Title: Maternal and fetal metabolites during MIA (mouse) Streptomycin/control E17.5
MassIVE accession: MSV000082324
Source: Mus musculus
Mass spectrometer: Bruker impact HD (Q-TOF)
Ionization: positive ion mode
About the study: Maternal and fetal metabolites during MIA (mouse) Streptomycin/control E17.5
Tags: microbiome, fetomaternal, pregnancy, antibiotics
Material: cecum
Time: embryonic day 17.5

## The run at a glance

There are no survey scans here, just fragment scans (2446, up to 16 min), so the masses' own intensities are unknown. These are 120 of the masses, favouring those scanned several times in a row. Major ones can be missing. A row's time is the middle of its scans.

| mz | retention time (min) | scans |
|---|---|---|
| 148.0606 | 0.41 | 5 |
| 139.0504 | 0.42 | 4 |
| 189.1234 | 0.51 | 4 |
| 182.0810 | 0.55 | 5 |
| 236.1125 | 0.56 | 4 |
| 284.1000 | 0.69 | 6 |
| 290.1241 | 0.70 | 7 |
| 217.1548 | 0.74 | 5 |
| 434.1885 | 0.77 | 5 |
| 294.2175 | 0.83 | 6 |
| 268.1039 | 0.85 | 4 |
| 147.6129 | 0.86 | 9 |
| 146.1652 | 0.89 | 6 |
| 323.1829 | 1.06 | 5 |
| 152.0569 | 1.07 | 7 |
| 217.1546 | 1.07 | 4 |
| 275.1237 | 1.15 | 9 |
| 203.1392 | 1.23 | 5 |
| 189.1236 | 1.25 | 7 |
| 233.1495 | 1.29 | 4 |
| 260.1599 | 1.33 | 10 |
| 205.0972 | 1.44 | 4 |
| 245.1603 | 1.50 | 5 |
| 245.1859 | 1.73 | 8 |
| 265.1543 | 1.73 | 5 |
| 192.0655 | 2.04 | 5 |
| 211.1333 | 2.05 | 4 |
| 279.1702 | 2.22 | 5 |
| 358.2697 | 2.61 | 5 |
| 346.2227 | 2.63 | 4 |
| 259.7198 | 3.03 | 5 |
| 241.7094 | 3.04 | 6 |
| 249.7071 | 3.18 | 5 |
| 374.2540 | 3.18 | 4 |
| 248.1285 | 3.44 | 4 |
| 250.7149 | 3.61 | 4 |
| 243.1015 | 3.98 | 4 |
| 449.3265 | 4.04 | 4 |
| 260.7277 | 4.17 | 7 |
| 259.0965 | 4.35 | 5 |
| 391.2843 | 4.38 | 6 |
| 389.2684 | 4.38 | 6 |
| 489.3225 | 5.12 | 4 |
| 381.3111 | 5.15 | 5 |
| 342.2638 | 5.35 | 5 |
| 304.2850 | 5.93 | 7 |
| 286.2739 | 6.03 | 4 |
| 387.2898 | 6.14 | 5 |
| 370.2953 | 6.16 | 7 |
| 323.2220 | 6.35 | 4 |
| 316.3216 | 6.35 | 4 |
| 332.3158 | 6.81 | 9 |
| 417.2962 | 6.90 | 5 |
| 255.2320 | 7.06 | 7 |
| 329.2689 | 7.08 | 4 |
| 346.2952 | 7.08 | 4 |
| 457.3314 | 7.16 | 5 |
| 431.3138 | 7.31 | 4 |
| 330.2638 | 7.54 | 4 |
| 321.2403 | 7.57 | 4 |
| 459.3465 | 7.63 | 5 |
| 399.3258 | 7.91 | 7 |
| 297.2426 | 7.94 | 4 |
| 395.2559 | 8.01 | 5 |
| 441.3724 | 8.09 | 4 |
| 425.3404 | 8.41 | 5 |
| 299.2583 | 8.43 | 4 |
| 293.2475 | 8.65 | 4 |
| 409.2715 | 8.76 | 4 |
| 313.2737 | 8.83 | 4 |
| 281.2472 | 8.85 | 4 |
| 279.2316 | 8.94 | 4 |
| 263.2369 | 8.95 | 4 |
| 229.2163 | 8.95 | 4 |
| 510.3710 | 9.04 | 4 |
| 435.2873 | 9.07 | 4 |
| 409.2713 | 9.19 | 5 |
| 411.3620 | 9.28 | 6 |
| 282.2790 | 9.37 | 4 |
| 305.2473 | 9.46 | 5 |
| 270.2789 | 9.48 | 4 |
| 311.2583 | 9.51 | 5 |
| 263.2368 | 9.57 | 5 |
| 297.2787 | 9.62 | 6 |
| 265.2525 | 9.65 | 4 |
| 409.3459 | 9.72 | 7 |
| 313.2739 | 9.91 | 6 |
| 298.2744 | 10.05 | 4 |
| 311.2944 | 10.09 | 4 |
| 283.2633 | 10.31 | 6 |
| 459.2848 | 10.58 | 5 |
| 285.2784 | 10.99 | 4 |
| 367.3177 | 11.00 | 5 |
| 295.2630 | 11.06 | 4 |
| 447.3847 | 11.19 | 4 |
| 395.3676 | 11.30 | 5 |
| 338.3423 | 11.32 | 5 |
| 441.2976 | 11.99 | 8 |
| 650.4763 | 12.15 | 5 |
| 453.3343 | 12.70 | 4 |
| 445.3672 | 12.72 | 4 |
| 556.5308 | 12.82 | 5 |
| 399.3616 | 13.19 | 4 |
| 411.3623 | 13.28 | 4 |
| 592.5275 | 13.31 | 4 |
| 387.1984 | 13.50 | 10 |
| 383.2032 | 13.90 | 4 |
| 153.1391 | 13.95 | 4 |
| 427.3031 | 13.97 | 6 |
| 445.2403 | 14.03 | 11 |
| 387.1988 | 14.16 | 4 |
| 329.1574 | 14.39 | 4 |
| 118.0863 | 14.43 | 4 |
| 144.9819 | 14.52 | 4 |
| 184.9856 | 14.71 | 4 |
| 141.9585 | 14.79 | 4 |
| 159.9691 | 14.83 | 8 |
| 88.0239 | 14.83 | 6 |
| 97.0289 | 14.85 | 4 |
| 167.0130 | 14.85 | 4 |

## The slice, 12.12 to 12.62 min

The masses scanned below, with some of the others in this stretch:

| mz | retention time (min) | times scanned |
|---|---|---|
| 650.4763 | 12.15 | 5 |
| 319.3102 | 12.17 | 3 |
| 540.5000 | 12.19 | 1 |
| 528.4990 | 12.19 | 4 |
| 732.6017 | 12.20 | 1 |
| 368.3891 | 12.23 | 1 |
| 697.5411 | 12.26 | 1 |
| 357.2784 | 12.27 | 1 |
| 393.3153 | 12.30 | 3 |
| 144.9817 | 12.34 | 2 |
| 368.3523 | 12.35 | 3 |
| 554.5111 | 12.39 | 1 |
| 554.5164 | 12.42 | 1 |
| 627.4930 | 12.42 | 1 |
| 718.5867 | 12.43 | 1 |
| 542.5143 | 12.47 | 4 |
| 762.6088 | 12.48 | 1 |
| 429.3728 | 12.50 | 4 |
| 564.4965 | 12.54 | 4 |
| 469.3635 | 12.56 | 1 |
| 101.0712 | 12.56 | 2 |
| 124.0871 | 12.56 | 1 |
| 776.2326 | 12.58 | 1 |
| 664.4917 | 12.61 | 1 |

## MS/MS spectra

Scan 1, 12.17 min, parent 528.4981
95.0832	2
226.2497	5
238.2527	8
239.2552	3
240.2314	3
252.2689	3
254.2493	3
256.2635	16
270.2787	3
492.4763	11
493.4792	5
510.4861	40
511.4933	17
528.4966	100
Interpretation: Composition C32H66NO4+; not identified further.

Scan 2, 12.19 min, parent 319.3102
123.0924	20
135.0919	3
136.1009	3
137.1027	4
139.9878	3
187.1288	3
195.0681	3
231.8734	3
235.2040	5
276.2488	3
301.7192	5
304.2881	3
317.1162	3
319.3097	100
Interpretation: Ion formula probably C21H39N2+.

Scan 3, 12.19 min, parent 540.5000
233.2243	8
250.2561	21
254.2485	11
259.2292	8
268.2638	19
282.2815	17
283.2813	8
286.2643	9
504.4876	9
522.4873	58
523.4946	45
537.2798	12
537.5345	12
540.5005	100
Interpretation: Ion formula probably C33H66NO4+.

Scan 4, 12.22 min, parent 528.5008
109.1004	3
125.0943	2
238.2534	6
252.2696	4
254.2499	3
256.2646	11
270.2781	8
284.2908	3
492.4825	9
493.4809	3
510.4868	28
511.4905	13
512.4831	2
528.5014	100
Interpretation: C32H66NO4+; most likely C32H65NO4 as [M+H]+. No structure assigned. Confidence 0.95.
Fragment ions:
109.1004: C8H13+
238.2534: C16H32N+
252.2696: C17H34N+
256.2646: C16H34NO+
510.4868: C32H64NO3+ loss of H2O
528.5014: precursor

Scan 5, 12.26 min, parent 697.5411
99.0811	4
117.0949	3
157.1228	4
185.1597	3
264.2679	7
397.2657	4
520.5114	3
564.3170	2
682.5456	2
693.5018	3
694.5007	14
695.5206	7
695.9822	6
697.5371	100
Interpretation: Fragments with one fitting formula: 157.1228 C9H17O2+, 99.0811 C6H11O+.

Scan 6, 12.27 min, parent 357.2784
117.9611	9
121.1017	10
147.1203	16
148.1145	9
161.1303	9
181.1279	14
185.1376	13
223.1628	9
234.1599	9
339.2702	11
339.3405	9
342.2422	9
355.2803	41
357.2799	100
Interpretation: Ion formula probably C24H37O2+.

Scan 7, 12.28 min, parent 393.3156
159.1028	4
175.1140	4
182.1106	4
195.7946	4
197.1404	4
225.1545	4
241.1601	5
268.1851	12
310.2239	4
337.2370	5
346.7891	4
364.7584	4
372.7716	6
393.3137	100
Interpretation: Ion formula probably C28H41O+. This scan alone may not settle the call.

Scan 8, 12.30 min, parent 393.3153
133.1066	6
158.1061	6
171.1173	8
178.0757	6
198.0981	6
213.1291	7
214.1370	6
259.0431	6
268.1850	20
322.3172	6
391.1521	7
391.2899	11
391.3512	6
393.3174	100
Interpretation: Ion formula probably C28H41O+. This scan alone may not settle the call.

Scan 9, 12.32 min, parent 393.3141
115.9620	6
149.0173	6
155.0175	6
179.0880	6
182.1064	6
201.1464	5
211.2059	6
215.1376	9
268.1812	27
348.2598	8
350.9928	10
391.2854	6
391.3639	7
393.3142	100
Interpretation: Ion formula probably C28H41O+. This scan alone may not settle the call.

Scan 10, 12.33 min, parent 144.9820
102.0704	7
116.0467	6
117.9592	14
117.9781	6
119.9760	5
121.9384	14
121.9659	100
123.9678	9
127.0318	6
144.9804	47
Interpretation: Reads as inorganic or metal-containing ion. Confidence 0.80.

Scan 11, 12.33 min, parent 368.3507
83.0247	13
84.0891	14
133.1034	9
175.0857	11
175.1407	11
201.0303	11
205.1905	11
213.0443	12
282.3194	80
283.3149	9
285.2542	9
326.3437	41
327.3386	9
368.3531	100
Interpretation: Ion formula probably C23H46NO2+. This scan alone may not settle the call.

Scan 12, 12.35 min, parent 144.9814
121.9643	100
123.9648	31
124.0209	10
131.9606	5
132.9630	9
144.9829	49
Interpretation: Reads as inorganic or metal-containing ion. This scan alone may not settle the call. Confidence 0.74.

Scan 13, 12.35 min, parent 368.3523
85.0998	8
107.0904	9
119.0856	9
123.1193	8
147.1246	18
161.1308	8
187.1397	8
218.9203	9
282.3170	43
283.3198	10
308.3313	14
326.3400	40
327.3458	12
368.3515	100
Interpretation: Ion formula probably C23H46NO2+.

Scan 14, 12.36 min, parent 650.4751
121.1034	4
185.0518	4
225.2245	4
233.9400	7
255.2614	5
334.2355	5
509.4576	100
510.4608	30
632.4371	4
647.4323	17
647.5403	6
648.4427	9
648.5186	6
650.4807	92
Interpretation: [M+H]+ of PE 29:0, C34H68NO8P (rule-based lipid annotation).
Fragment ions:
509.4576: C32H61O4+ loss of C2H8NO4P
650.4807: precursor

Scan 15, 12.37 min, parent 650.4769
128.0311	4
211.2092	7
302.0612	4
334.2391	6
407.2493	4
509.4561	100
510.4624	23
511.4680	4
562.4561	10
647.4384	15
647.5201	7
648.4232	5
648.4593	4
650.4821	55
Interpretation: Fragments are those of a phosphatidylethanolamine. Mass fits PE 29:0, C34H68NO8P, as [M+H]+.
Fragment ions:
334.2391: C20H32NO3+
509.4561: C32H61O4+ loss of C2H8NO4P
650.4821: precursor

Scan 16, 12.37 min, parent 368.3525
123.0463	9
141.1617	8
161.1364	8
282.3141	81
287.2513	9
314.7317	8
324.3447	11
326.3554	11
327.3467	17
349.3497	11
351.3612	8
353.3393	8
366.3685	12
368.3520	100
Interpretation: Ion formula probably C23H46NO2+. This scan alone may not settle the call.

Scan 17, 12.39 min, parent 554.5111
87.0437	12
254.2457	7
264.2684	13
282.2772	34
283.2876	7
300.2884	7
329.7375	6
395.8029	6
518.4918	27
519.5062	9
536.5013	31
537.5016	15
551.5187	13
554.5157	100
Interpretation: Neutral losses: H2O to 536.5013, 2 H2O to 518.4918. Fragments with one fitting formula: 87.0437 C4H7O2+.

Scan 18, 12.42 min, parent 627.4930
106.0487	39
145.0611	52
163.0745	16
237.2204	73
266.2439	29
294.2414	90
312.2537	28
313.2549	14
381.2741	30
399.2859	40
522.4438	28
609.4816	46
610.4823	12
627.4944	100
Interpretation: Neutral losses: H2O to 609.4816. Fragments with one fitting formula: 145.0611 C5H9N2O3+.

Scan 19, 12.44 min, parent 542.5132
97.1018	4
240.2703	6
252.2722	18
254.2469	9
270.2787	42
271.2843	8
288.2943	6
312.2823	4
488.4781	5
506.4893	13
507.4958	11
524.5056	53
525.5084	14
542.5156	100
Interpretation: C33H68NO4+; most likely C33H67NO4 as [M+H]+. No structure assigned. Confidence 0.93. Class: Sphingolipids. This scan alone may not settle the call.
Fragment ions:
97.1018: C7H13+
270.2787: C17H36NO+
524.5056: C33H66NO3+ loss of H2O
542.5156: precursor

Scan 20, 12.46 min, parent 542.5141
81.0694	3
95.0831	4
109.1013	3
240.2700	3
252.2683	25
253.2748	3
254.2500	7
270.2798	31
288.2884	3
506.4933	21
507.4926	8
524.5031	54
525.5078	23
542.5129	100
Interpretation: C33H68NO4+; most likely C33H67NO4 as [M+H]+. No structure assigned. Confidence 0.97. Class: Sphingolipids.
Fragment ions:
81.0694: C6H9+
109.1013: C8H13+
252.2683: C17H34N+
270.2798: C17H36NO+
506.4933: C33H64NO2+ loss of 2 H2O
524.5031: C33H66NO3+ loss of H2O
542.5129: precursor

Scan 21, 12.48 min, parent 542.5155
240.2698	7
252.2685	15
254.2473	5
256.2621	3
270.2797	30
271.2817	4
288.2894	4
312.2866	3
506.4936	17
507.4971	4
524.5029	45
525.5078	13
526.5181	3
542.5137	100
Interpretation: C33H68NO4+; most likely C33H67NO4 as [M+H]+. No structure assigned. Confidence 0.95. Class: Sphingolipids.
Fragment ions:
252.2685: C17H34N+
254.2473: C16H32NO+
270.2797: C17H36NO+
288.2894: C17H38NO2+
506.4936: C33H64NO2+ loss of 2 H2O
524.5029: C33H66NO3+ loss of H2O
542.5137: precursor

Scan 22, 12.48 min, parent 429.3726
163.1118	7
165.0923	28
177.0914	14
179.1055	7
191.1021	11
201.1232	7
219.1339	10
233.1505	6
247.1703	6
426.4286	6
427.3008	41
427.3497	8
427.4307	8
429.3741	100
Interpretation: Ion formula probably C29H49O2+.

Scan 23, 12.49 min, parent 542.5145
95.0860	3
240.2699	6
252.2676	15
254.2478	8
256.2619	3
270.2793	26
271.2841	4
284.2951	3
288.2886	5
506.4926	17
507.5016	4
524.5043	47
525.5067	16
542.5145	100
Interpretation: C33H68NO4+; most likely C33H67NO4 as [M+H]+. No structure assigned. Confidence 0.97. Class: Sphingolipids.
Fragment ions:
95.0860: C7H11+
254.2478: C16H32NO+
270.2793: C17H36NO+
284.2951: C18H38NO+
506.4926: C33H64NO2+ loss of 2 H2O
524.5043: C33H66NO3+ loss of H2O
542.5145: precursor

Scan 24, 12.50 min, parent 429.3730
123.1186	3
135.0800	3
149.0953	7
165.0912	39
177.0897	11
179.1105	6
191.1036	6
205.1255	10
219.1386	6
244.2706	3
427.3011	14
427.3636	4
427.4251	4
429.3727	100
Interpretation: Composition C29H49O2+; not identified further. Confidence 0.96.
Fragment ions:
135.0800: C9H11O+
149.0953: C10H13O+
165.0912: C10H13O2+
219.1386: C14H19O2+
429.3727: precursor

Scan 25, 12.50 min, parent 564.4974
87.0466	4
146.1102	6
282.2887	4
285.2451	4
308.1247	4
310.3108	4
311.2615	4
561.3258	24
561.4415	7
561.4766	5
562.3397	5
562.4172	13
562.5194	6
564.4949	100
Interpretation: Comes out with scan 19, and together they fit one molecule, C33H67NO4, as [M+H]+ there and [M+Na]+ here. The ion is then C33H67NNaO4+.

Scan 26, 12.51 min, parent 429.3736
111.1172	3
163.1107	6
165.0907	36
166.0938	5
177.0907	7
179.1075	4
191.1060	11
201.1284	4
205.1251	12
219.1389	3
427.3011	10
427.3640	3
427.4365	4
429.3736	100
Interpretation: Composition C29H49O2+; not identified further. This scan alone may not settle the call. Confidence 0.96.
Fragment ions:
111.1172: C8H15+
165.0907: C10H13O2+
177.0907: C11H13O2+
179.1075: C11H15O2+
191.1060: C12H15O2+
201.1284: C14H17O+
219.1389: C14H19O2+
429.3736: precursor

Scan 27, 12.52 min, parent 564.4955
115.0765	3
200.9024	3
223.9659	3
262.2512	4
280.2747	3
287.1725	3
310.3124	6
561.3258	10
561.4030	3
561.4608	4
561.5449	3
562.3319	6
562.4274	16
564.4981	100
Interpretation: Appears at about the same time as scan 19, and the two masses fit one molecule, C33H67NO4, as [M+H]+ there and [M+Na]+ here. That would make the ion C33H67NNaO4+.

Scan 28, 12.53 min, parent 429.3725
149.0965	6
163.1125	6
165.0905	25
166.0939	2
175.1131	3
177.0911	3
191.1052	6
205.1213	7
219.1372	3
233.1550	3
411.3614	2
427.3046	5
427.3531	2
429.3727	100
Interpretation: Composition C29H49O2+; not identified further. This scan alone may not settle the call. Confidence 0.96.
Fragment ions:
149.0965: C10H13O+
163.1125: C11H15O+
165.0905: C10H13O2+
177.0911: C11H13O2+
219.1372: C14H19O2+
411.3614: C29H47O+ loss of H2O
429.3727: precursor

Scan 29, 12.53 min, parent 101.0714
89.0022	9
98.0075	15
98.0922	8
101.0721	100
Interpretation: Ion formula probably C4H9N2O+.

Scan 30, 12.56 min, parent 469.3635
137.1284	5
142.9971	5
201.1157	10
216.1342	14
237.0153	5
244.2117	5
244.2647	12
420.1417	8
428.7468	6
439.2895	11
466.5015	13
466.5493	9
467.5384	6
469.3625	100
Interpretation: Fragments with one fitting formula: 142.9971 C5H3O5+.

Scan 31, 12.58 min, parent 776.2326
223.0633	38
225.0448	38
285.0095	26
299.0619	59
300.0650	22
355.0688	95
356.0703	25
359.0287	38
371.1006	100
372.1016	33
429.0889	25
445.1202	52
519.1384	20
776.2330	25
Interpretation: Not annotated.

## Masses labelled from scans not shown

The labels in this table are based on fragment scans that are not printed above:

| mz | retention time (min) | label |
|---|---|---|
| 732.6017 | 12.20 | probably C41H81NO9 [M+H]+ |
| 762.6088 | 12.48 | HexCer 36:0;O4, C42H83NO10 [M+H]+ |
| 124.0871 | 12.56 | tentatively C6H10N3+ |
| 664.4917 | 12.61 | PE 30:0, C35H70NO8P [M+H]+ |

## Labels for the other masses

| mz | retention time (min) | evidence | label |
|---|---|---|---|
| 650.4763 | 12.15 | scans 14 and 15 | PE 29:0, C34H68NO8P [M+H]+ |
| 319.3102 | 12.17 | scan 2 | tentatively C21H39N2+ |
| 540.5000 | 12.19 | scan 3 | tentatively C33H66NO4+ |
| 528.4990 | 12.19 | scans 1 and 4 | probably C32H65NO4 [M+H]+ |
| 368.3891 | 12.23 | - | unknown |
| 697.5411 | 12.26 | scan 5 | unknown |
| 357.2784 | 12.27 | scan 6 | tentatively C24H37O2+ |
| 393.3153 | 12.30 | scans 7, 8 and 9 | tentatively C28H41O+ |
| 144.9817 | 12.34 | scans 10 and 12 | probably an inorganic or metal-containing ion |
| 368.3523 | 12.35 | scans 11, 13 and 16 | tentatively C23H46NO2+ |
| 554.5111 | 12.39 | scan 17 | unknown |
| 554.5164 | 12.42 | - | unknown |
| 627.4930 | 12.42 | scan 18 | unknown |
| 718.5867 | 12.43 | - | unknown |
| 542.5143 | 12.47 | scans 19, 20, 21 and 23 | probably C33H67NO4 [M+H]+ |
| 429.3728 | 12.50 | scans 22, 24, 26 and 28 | tentatively C29H49O2+ |
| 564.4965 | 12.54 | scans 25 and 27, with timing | probably [M+Na]+ of the molecule that gives 542.5143 (C33H67NO4) |
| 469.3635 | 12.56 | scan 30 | unknown |
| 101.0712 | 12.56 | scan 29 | tentatively C4H9N2O+ |
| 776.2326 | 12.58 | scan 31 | unknown |

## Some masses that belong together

- At 12.47 min, 2 masses probably come from one molecule, C33H67NO4: 542.5143 [M+H]+ and 564.4965 [M+Na]+.